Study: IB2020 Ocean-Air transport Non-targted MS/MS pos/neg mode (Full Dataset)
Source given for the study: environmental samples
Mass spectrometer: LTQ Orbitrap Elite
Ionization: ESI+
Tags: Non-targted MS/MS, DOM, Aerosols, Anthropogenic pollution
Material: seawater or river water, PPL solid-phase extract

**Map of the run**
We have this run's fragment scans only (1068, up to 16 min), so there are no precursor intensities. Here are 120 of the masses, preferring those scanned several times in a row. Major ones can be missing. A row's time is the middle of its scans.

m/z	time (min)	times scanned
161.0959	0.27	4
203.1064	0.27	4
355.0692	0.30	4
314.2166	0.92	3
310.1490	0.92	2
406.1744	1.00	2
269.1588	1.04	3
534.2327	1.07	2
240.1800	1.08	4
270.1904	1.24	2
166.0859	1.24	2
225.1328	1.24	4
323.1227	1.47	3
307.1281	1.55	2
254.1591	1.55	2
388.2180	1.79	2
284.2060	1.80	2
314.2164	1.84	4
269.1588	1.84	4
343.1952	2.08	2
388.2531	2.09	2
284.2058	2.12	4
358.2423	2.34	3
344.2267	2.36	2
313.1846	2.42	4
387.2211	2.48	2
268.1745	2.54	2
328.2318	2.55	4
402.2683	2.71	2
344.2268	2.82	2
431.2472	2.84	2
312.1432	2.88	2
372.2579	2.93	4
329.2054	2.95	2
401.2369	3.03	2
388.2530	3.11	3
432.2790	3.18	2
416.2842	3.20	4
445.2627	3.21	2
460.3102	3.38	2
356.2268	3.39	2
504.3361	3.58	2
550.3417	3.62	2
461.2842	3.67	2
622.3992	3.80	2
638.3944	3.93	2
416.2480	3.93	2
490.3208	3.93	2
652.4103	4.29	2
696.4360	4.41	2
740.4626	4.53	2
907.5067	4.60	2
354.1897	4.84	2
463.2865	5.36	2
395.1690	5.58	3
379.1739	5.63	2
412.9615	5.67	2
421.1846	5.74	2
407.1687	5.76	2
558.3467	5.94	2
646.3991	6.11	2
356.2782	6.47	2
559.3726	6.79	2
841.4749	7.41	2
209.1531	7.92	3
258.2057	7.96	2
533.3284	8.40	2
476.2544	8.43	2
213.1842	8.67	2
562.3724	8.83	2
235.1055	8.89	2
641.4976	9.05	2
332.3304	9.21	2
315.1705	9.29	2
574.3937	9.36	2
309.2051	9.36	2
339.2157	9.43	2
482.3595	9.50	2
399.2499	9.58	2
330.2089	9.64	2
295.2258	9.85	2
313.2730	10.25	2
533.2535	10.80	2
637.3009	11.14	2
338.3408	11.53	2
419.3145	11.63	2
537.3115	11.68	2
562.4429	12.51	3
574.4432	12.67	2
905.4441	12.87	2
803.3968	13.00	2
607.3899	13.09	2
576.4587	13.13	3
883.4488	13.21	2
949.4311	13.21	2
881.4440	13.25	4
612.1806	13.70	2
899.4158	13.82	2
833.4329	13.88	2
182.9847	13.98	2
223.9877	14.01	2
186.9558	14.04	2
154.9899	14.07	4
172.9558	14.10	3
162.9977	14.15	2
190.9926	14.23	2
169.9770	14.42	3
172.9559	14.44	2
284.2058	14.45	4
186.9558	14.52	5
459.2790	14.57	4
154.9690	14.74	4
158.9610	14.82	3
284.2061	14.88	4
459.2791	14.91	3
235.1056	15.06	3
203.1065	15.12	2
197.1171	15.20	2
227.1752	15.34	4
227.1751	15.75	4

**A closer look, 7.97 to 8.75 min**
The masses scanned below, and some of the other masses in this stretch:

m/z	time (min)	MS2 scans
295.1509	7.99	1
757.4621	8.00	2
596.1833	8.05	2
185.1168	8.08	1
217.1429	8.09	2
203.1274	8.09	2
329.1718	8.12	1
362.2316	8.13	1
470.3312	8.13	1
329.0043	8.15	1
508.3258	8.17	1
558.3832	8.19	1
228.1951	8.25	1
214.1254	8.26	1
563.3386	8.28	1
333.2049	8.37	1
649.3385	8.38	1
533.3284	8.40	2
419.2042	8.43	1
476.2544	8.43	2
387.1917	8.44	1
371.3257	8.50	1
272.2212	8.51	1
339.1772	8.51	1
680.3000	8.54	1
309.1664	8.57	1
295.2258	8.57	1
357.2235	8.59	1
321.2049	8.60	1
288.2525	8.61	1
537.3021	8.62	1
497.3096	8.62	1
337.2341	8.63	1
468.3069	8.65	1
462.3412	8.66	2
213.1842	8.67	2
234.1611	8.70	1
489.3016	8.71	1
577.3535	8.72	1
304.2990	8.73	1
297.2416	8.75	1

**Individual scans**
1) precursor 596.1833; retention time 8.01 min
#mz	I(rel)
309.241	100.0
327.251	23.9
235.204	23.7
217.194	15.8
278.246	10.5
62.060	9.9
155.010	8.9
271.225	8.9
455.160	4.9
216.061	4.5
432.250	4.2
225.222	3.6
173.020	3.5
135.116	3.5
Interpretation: Low-mass fragments fit 62.060 C2H8NO+. Tentative formulas, best first: C22H35N3O14P+ 0.09. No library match.

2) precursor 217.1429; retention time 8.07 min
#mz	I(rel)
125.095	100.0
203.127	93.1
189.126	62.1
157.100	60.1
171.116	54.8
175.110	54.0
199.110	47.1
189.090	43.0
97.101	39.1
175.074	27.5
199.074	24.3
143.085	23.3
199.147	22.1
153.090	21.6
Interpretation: C11H21O4+; most likely C11H20O4 as [M+H]+. No structure assigned.

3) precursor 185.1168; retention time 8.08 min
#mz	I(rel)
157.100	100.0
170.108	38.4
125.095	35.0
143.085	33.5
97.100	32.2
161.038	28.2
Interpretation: Tentative composition C10H17O3+. The call may need more than this one scan.

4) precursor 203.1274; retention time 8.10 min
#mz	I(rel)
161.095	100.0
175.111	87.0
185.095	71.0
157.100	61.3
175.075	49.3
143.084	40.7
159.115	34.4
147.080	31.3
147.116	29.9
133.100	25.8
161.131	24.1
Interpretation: Ion formula C10H19O4+; adduct and structure open. Possibly formed in the source.

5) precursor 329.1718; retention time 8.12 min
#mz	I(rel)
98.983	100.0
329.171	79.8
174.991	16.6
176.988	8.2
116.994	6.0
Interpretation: Tentative composition C18H26NaO4+. This ion alone may not settle the call.

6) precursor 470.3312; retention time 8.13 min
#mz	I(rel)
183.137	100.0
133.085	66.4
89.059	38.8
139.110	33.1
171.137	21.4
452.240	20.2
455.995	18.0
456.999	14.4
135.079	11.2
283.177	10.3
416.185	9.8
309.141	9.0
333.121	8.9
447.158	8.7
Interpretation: Tentative composition C22H48NO9+. This ion alone may not settle the call.
Annotated peaks: 89.059: C4H9O2+ | 133.085: C6H13O3+ | 135.079: C9H11O+ | 139.110: C9H15O+ | 171.137: C10H19O2+ | 183.137: C11H19O2+

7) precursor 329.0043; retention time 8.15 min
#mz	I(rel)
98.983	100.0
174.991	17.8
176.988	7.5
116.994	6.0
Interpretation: Tentative composition C9H19Cl3O4P+. The selected precursor is its M+2 isotope peak.

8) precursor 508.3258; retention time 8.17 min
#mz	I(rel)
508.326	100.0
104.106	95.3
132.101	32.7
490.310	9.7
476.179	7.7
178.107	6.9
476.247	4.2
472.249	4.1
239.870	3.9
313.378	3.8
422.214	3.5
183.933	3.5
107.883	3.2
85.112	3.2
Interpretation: Tentative composition C28H46NO7+. This scan alone may not settle the call.
Annotated peaks: 104.106: C5H14NO+ | 132.101: C6H14NO2+ | 178.107: C7H16NO4+ | 508.326: precursor

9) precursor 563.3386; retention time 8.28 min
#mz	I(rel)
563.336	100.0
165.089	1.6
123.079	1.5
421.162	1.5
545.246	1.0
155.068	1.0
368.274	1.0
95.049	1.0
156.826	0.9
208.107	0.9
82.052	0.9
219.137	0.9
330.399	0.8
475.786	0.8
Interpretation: Ion formula C26H52NaO11+; adduct and structure open. This ion alone may not settle the call.

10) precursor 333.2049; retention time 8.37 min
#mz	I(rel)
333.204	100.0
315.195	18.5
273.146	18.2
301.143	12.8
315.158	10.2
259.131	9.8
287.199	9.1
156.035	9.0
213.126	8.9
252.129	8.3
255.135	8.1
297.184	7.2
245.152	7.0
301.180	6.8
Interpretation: Ion formula C20H29O4+; adduct and structure open.

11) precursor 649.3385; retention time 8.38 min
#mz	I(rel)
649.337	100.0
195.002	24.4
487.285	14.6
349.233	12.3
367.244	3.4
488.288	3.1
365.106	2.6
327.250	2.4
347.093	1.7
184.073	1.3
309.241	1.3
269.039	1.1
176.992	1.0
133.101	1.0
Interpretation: C29H54NaO14+; most likely C29H54O14 as [M+Na]+. No structure assigned.
Annotated peaks: 133.101: C10H13+ | 309.241: C19H33O3+ | 327.250: C19H35O4+ | 347.093: C12H20NaO10+ | 349.233: C19H34NaO4+ | 365.106: C14H21O11+ | 367.244: C19H36NaO5+ | 487.285: C23H44NaO9+ | 649.337: precursor

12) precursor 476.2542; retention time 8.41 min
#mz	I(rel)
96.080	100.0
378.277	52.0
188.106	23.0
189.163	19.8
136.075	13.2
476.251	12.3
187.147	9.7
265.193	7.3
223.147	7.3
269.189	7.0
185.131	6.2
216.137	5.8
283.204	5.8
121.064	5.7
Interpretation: Precursor loses H3PO4 to 378.277. Low-mass fragments fit 136.075 C8H10NO+, 121.064 C8H9O+, 96.080 C6H10N+. Tentative formulas, best first: C26H39NO5P+ 0.28. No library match.

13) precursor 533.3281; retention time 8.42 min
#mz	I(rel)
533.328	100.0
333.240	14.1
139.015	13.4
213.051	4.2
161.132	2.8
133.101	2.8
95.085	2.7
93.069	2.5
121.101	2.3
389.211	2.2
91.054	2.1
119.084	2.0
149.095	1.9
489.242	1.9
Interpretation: Tentative composition C25H50NaO10+. This ion alone may not settle the call.
Annotated peaks: 91.054: C7H7+ | 93.069: C7H9+ | 95.085: C7H11+ | 119.084: C9H11+ | 121.101: C9H13+ | 133.101: C10H13+ | 149.095: C10H13O+ | 161.132: C12H17+ | 533.328: precursor

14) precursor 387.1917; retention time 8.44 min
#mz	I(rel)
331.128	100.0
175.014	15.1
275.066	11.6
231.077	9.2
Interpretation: Tentative composition C21H27N2O5+. This scan alone may not settle the call.

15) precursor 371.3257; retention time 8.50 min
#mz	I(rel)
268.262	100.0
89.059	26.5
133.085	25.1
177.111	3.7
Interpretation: Ion formula C21H43N2O3+; adduct and structure open. This scan alone may not settle the call.
Annotated peaks: 268.262: C17H34NO+

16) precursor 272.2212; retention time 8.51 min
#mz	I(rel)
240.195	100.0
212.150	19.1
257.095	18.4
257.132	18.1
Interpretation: C15H30NO3+; most likely C15H29NO3 as [M+H]+. No structure assigned.
Annotated peaks: 240.195: C14H26NO2+ (CH4O lost)

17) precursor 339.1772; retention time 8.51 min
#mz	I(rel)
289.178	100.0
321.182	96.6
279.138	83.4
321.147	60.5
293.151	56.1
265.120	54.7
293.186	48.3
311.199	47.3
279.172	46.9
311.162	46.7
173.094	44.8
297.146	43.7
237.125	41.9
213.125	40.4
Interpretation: Tentative composition C16H28NaO6+. This ion alone may not settle the call.

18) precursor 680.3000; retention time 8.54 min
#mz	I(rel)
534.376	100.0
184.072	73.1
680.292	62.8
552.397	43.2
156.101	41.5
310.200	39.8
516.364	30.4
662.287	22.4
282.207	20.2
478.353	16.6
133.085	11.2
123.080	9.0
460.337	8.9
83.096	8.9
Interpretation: Precursor loses H2O to 662.287. Low-mass fragments fit 156.101 C8H14NO2+, 133.085 C6H13O3+, 123.080 C8H11O+. No confident formula. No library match.

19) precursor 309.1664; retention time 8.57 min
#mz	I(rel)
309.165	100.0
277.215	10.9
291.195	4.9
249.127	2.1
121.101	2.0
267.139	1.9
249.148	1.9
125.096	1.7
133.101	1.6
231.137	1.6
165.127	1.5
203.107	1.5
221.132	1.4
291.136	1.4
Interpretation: Tentative composition C15H26NaO5+. The call may need more than this one scan.

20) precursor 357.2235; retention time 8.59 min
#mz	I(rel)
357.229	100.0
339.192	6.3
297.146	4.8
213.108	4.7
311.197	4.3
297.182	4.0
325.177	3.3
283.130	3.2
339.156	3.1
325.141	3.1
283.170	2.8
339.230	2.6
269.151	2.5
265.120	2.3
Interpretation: No confident formula. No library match.

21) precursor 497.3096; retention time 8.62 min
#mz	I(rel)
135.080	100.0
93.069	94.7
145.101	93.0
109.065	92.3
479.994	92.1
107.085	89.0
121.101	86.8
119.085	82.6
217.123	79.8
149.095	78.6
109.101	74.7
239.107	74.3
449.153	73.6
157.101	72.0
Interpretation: Tentative composition C27H45O8+.
Chance of each structure for C27H44O8 [M+H]+: CC(C)(O)CCC(O)C(C)(O)C1CCC2(O)C3=CC(=O)C4(O)CC(O)C(O)CC4(C)C3CCC12C 0.21 | other 0.79
Annotated peaks: 93.069: C7H9+ | 107.085: C8H11+ | 109.065: C7H9O+ | 109.101: C8H13+ | 119.085: C9H11+ | 121.101: C9H13+ | 135.080: C9H11O+ | 145.101: C11H13+ | 149.095: C10H13O+ | 157.101: C12H13+

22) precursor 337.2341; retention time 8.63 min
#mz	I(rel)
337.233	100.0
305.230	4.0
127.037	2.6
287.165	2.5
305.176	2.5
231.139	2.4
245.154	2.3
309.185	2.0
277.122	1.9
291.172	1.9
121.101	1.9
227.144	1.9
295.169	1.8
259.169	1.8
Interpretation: Tentative composition C18H34NaO4+. This scan alone may not settle the call.

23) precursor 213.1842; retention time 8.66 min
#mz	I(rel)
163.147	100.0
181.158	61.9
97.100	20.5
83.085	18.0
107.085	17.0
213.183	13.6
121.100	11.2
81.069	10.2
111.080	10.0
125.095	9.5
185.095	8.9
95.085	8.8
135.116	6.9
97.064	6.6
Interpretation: Level 3: related to FA 15:1 methyl ester, with -C3H6 (-42.0470 Da). Formula C13H24O2, [M+H]+. Probably C3H6 fewer (shorter chain); the site is not known. Treat the relationship as a lead only.
Annotated peaks: 81.069: C6H9+ | 83.085: C6H11+ | 95.085: C7H11+ | 97.064: C6H9O+ | 97.100: C7H13+ | 107.085: C8H11+ | 111.080: C7H11O+ | 125.095: C8H13O+ (C5H12O lost) | 135.116: C10H15+ | 163.147: C12H19+ | 181.158: C12H21O+ (CH4O lost) | 213.183: precursor

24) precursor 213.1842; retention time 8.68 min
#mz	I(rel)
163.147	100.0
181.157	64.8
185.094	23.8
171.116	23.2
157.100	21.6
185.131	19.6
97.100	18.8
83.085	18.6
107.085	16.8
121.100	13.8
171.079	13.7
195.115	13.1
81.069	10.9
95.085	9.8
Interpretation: Tentatively the lipid FA 12:1 methyl ester (C13H24O2, [M+H]+).
Annotated peaks: 81.069: C6H9+ | 83.085: C6H11+ | 95.085: C7H11+ | 97.100: C7H13+ | 107.085: C8H11+ | 163.147: C12H19+ | 181.157: C12H21O+ (CH4O lost)

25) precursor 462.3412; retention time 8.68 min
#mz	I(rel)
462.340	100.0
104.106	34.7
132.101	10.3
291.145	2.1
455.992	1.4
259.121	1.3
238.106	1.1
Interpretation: Tentatively LDGCC 14:0, CCCCCCCCCCCCCC(=O)OCC(O)COC(OCC[N+](C)(C)C)C(=O)[O-] or a related isomer (C24H47NO7, [M+H]+).
Annotated peaks: 104.106: C5H14NO+ | 132.101: C6H14NO2+ | 462.340: precursor

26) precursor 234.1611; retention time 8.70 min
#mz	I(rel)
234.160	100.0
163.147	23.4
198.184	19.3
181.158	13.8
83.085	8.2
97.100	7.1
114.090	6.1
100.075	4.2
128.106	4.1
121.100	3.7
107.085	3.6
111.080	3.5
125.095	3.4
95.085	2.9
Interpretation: Tentative composition C12H25ClNO+.
Annotated peaks: 83.085: C6H11+ | 95.085: C7H11+ | 97.100: C7H13+ | 100.075: C5H10NO+ | 107.085: C8H11+ | 111.080: C7H11O+ | 114.090: C6H12NO+ | 121.100: C9H13+ | 125.095: C8H13O+ | 128.106: C7H14NO+ | 198.184: C12H24NO+ (HCl lost) | 234.160: precursor

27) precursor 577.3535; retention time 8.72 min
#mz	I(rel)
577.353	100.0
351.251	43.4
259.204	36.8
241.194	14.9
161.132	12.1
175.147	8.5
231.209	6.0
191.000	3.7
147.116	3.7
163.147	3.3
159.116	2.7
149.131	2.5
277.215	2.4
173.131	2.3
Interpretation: C27H54NaO11+; most likely C27H54O11 as [M+Na]+. No structure assigned. This ion alone may not settle the call.
Annotated peaks: 147.116: C11H15+ | 149.131: C11H17+ | 159.116: C12H15+ | 161.132: C12H17+ | 163.147: C12H19+ | 173.131: C13H17+ | 175.147: C13H19+ | 231.209: C17H27+ | 241.194: C18H25+ | 259.204: C18H27O+ | 277.215: C18H29O2+ | 577.353: precursor

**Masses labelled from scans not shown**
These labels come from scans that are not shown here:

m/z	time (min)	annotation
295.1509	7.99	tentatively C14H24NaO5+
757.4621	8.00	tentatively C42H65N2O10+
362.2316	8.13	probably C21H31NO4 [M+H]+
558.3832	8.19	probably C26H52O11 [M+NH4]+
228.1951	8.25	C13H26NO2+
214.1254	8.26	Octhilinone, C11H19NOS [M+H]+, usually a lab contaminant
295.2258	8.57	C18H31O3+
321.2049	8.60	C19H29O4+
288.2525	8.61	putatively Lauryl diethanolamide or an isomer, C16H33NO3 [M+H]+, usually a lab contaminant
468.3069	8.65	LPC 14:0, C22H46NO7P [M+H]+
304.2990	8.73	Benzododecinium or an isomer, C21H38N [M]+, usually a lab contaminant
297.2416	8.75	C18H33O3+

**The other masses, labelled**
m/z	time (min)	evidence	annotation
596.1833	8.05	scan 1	no label
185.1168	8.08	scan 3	tentatively C10H17O3+
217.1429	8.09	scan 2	probably C11H20O4 [M+H]+
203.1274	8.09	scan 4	probably C10H19O4+
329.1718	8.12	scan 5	tentatively C18H26NaO4+
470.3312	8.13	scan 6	tentatively C22H48NO9+
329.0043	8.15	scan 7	perhaps an isotope peak of C9H19Cl3O4P+
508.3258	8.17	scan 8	tentatively C28H46NO7+
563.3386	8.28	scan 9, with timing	probably [M+Na]+ of the molecule that gives 558.3832 (C26H52O11)
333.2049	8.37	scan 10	probably C20H29O4+
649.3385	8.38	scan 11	probably C29H54O14 [M+Na]+
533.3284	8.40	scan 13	tentatively C25H50NaO10+
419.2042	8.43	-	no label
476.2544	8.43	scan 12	no label
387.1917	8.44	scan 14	tentatively C21H27N2O5+
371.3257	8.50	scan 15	probably C21H43N2O3+
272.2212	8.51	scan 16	probably C15H29NO3 [M+H]+
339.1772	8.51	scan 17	tentatively C16H28NaO6+
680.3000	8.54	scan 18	no label
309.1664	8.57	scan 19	tentatively C15H26NaO5+
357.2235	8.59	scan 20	no label
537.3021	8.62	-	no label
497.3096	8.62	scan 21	tentatively C27H45O8+
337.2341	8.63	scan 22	tentatively C18H34NaO4+
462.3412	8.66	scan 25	tentatively LDGCC 14:0 or an isomer, C24H47NO7 [M+H]+
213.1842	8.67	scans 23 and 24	tentatively FA 12:1 methyl ester, C13H24O2 [M+H]+
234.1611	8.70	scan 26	tentatively C12H25ClNO+
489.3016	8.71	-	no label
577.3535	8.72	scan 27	probably C27H54O11 [M+Na]+

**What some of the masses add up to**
- At 8.19 min, 2 masses probably come from one molecule, C26H52O11: 558.3832 [M+NH4]+ and 563.3386 [M+Na]+.